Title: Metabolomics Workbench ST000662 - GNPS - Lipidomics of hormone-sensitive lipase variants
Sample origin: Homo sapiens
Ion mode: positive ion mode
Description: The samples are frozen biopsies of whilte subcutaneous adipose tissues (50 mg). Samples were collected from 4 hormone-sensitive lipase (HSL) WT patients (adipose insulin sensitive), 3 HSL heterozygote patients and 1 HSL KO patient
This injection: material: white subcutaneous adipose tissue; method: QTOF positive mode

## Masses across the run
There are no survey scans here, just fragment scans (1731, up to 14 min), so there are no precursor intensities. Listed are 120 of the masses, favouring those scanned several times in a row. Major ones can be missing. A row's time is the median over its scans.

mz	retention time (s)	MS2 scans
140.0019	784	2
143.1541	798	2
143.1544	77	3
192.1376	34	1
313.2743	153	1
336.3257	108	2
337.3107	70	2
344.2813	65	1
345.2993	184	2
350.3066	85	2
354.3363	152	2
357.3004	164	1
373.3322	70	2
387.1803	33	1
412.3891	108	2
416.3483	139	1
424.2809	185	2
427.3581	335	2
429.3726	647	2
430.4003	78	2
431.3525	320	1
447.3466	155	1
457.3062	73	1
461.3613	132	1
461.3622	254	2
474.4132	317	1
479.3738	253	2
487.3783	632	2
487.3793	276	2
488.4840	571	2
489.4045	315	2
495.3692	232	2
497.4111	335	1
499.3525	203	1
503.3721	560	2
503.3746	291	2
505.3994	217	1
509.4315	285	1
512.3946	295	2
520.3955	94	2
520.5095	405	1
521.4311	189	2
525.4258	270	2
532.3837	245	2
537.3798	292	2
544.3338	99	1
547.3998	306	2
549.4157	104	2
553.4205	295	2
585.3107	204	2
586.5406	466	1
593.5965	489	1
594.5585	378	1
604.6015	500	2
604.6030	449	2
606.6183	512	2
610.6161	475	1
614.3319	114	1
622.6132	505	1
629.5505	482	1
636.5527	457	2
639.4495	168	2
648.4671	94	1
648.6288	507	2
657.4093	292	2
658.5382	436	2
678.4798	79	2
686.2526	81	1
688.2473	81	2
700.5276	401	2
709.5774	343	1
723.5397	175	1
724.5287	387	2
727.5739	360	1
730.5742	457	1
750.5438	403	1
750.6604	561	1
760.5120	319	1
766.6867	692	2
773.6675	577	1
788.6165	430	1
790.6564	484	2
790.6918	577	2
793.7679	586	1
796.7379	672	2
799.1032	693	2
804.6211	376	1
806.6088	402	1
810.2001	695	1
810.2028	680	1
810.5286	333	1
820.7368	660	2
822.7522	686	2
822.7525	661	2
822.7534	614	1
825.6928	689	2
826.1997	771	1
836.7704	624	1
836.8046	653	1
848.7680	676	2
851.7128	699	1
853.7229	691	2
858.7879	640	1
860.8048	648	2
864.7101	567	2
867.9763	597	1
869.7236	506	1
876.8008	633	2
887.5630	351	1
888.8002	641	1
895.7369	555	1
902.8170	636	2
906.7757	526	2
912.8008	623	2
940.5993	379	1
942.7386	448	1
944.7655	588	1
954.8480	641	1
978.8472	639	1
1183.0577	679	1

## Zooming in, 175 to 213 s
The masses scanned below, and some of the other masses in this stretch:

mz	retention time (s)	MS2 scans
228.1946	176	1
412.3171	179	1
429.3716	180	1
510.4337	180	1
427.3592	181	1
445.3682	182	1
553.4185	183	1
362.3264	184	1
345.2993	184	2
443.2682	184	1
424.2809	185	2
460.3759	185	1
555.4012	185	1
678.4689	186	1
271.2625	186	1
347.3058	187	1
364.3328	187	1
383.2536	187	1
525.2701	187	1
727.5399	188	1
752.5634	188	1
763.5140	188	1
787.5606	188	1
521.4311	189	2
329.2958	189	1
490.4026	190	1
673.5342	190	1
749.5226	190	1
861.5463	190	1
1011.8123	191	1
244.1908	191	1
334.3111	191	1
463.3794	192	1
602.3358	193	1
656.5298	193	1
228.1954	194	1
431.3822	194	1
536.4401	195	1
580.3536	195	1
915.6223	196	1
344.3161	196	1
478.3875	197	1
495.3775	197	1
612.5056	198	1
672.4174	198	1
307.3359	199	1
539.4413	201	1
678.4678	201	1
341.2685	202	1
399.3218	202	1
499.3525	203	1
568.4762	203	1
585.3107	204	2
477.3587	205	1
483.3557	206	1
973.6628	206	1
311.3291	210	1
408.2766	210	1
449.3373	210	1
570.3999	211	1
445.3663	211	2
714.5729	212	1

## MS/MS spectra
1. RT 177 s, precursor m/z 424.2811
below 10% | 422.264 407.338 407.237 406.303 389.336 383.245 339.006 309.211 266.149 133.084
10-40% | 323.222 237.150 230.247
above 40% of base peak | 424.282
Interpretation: Not annotated.

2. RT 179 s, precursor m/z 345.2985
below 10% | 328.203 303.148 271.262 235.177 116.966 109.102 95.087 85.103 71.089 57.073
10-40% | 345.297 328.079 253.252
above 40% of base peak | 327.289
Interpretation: Tentatively the lipid MG 17:0 (C20H40O4, [M+H]+). This scan alone may not settle the call. (p = 0.58)

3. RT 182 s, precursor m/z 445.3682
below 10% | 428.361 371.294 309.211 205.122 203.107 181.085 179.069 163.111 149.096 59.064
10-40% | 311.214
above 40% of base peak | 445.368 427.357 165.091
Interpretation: Peaks explained: 427.357 C29H47O2+, 165.091 C10H13O2+. The ion is C29H49O3+. (p = 1.00) Likely class: Prenol lipids.

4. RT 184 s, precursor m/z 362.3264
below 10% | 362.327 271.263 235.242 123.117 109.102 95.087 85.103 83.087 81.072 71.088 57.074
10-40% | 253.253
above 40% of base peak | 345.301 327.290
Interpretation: Comes out with scan 2, and the two masses fit one molecule, C20H40O4, as [M+H]+ there and [M+NH4]+ here. Peaks explained: 345.301 C20H41O4+, 327.290 C20H39O3+, 253.253 C17H33O+. Probably MG 17:0, C20H40O4, as [M+NH4]+. (p = 0.83)

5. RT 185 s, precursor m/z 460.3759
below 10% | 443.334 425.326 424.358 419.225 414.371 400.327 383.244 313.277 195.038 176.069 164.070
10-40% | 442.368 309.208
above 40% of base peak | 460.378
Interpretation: Candidate ion formulas, none certain: C29H50NO3+, score 0.77. The first would be C29H49NO3 as [M+H]+. If C29H50NO3+: fragments: 442.368 C29H48NO2+, 424.358 C29H46NO+, 414.371 C28H48NO+, 164.070 C9H10NO2+. Losses from the precursor: H2O to 442.368, CH2O2 to 414.371.

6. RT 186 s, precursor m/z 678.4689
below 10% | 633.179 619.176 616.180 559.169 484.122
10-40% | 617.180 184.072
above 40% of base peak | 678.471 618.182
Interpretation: Tentative composition C35H69NO9P+. Some main peaks are unassigned, so the spectrum may be mixed.

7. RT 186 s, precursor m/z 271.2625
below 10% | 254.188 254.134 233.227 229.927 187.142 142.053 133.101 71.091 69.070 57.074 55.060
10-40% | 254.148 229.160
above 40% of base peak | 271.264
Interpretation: Tentative composition C17H35O2+.

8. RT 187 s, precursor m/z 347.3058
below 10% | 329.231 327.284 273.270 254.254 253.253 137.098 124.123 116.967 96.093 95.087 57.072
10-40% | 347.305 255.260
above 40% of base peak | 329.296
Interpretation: Candidate ion formulas, none certain: C22H39N2O+, score 0.89. The first would be C22H38N2O as [M+H]+. If C22H39N2O+: assigned product ions: 329.296 C22H37N2+, 253.253 C17H33O+. Losses from the precursor: H2O to 329.296.

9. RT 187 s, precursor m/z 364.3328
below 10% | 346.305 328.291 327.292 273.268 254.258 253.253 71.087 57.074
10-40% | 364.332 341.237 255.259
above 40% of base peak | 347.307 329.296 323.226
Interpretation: Tentative composition C20H44NO4+. What was isolated is the M+2 isotope of that ion.

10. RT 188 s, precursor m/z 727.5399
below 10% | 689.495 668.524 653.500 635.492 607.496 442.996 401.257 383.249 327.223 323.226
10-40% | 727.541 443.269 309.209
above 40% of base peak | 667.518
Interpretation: Candidate ion formulas, none certain: C40H76N2O7P+, score 0.16. Losses from the precursor: C2H4O2 to 667.518.

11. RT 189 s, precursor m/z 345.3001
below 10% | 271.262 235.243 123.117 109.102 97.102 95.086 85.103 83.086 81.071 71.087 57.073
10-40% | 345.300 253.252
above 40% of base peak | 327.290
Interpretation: Elutes with scan 4, and together they fit one molecule, C20H40O4, as [M+NH4]+ there and [M+H]+ here. Probably MG 17:0, C20H40O4, as [M+H]+. (p = 0.76)

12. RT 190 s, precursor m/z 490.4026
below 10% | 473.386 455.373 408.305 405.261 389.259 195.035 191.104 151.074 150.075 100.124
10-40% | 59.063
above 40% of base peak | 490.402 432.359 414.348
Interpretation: Candidate ion formulas, none certain: C27H57NO4P+, score 0.14.

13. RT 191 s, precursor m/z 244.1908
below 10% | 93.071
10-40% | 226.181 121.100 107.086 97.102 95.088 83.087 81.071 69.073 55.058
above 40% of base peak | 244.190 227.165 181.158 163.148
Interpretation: Fragment formulas: 227.165 C13H23O3+, 226.181 C13H24NO2+, 181.158 C12H21O+, 163.148 C12H19+. The ion is C13H26NO3+. (p = 1.00). Likely class: Fatty Acyls.
Chance of each structure for C13H25NO3 [M+H]+: 13-amino-13-oxotridecanoic acid, NC(=O)CCCCCCCCCCCC(=O)O (in silico): 0.11; other: 0.89

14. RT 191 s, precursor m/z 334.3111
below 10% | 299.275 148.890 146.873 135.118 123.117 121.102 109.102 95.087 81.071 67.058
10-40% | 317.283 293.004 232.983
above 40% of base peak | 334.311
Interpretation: Low-mass fragments fit 135.118 C10H15+, 123.117 C9H15+, 121.102 C9H13+, 109.102 C8H13+.

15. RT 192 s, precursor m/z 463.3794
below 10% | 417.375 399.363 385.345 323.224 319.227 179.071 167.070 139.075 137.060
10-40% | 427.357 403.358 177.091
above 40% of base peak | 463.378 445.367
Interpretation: Fragment formulas: 445.367 C29H49O3+, 403.358 C27H47O2+, 177.091 C11H13O2+. Ion C29H51O4+, likely [M+H]+ of C29H50O4; structure open. (p = 0.85).
Chance of each structure for C29H50O4 [M+H]+: CC1=C(C)C(=O)C2(CCC(C)(O)CCCC(C)CCCC(C)CCCC(C)C)OC2(C)C1=O: 0.12; Alpha-Tocospiro A, CC(=O)C1(O)C(C)=C(C)C(=O)C12CCC(C)(CCCC(C)CCCC(C)CCCC(C)C)O2: 0.11; CC1=C(CCC(C)(O)CCCC(C)CCCC(C)CCCC(C)C)C(=O)C2(C)OC2(C)C1=O: 0.11; CC(=O)C12OC(C)(CCCC(C)CCCC(C)CCCC(C)C)CCC1(O)C(=O)C(C)=C2C: 0.05; CC1=C2CCC(C)(CCCC(C)CCCC(C)CCCC(C)C)OC23OC3(C)C(C)(O)C1=O: 0.03; other: 0.58

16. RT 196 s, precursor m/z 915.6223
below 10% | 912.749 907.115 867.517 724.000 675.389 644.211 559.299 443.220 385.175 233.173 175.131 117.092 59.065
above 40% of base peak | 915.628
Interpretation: Low-mass fragments fit 117.092 C6H13O2+.

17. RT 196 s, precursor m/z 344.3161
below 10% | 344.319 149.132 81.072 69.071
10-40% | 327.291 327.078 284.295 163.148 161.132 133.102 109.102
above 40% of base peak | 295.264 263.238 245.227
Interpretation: Fragments: 327.291 C20H39O3+, 295.264 C19H35O2+, 263.238 C18H31O+, 245.227 C18H29+. The ion is C20H42NO3+. (p = 1.00)

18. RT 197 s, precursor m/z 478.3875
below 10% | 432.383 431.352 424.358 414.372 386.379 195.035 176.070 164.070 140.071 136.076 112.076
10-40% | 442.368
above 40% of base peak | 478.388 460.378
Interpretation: The ion is C29H52NO4+. (p = 0.99)

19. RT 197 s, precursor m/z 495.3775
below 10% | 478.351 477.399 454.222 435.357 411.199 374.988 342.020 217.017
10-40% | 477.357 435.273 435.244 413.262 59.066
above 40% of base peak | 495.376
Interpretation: Losses from the precursor: NH3 to 478.351, C2H4O2 to 435.357.

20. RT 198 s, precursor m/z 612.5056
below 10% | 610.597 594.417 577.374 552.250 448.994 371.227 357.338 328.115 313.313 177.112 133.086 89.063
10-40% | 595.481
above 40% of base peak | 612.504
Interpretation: Assigned product ions: 595.481 C33H63N4O5+, 357.338 C22H45O3+. Tentative composition C33H66N5O5+. (p = 0.52)

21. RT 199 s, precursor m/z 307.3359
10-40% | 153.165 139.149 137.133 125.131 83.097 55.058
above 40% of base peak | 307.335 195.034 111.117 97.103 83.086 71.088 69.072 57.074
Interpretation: Low-mass fragments fit 137.133 C10H17+, 111.117 C8H15+, 83.086 C6H11+.

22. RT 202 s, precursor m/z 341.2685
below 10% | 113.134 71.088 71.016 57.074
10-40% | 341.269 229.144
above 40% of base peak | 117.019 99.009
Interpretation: Tentative composition C20H37O4+. This spectrum alone may not be enough to confirm it. (p = 0.72).
Chance of each structure for C20H36O4 [M+H]+: Bis(2-ethylhexyl), CCCCC(CC)COC(=O)C=CC(=O)OCC(CC)CCCC: 0.50; other: 0.50

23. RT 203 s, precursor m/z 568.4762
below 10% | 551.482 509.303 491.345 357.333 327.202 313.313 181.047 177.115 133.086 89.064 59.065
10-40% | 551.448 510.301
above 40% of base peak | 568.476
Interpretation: Tentative composition C30H66NO8+. This spectrum alone may not be enough to confirm it.

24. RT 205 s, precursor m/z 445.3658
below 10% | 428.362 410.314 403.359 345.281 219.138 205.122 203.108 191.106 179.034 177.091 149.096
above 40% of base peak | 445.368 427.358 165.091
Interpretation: Fragments: 427.358 C29H47O2+, 165.091 C10H13O2+. The ion is C29H49O3+. (p = 1.00).
Chance of each structure for C29H48O3 [M+H]+: Cc1c(C)c2c(c(C)c1O)CCC(C)(CCCC(C)CCCC(C)CCCC(C)C=O)O2 (in silico): 0.09; CC(C)=CCCC(C)CCCC(C)CCCC(C)(O)CCC1=C(C)C(=O)C(C)=C(C)C1=O: 0.03; other: 0.88

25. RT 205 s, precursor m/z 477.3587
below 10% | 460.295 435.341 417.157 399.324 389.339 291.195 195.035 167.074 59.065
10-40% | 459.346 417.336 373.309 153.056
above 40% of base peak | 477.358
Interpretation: Low-mass fragments fit 153.056 C8H9O3+.

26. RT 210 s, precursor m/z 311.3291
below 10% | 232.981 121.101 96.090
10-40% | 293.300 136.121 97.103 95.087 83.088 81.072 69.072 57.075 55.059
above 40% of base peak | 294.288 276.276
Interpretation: Not annotated.

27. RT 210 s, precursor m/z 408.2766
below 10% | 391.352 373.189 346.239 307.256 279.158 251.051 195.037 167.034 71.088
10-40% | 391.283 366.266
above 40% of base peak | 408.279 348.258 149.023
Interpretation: Losses from the precursor: C2H2O to 366.266, C2H4O2 to 348.258.

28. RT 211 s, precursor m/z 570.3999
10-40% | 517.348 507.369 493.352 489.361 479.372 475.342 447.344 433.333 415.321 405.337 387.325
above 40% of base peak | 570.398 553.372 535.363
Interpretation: Assigned ions: 553.372 C31H53O8+, 535.363 C31H51O7+, 387.325 C26H43O2+. Tentative composition C31H56NO8+. (p = 0.54)

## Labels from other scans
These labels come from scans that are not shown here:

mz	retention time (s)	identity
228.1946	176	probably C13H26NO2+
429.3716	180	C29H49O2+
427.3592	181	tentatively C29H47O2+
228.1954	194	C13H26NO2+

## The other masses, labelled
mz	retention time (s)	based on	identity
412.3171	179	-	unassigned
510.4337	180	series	probably a PEG-type polymer or detergent, in a series 44.026 Da apart in neutral mass
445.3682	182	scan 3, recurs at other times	C29H49O3+ (perhaps background, or a peak's tail)
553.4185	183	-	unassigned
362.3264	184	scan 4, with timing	probably [M+NH4]+ of the molecule that gives 345.2993 (likely MG 17:0)
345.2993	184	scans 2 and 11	likely MG 17:0, C20H40O4 [M+H]+
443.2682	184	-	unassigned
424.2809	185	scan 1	unassigned
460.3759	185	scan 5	unassigned
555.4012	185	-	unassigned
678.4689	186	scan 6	tentatively C35H69NO9P+ (the spectrum may be mixed)
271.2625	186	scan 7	tentatively C17H35O2+
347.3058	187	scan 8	unassigned
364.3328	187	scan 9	perhaps an isotope peak of C20H44NO4+
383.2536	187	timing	probably [M+K]+ of the molecule that gives 345.2993 (likely MG 17:0)
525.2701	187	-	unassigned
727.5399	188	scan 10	unassigned
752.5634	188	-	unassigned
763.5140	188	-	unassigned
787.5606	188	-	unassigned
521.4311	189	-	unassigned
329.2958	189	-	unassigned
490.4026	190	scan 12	unassigned
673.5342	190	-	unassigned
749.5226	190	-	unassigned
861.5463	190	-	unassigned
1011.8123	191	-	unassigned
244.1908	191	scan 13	C13H26NO3+
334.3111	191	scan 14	unassigned
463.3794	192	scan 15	probably C29H50O4 [M+H]+
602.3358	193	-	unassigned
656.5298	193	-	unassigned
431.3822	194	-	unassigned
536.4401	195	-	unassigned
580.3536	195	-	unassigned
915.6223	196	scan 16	unassigned
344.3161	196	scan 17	C20H42NO3+
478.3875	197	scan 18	C29H52NO4+
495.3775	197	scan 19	unassigned
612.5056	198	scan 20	tentatively C33H66N5O5+
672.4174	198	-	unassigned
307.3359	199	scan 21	unassigned
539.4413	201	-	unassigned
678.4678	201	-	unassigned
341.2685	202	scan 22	tentatively C20H37O4+
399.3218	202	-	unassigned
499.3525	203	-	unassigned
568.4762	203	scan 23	tentatively C30H66NO8+
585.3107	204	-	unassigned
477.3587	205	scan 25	unassigned
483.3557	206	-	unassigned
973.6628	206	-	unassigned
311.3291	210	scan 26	unassigned
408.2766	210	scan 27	unassigned
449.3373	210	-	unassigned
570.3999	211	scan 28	tentatively C31H56NO8+
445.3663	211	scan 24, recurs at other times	C29H49O3+ (perhaps background, or a peak's tail)
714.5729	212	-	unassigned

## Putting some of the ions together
- At 184 s, 3 masses probably come from one molecule, likely MG 17:0 (C20H40O4): 345.2993 [M+H]+, 362.3264 [M+NH4]+ and 383.2536 [M+K]+.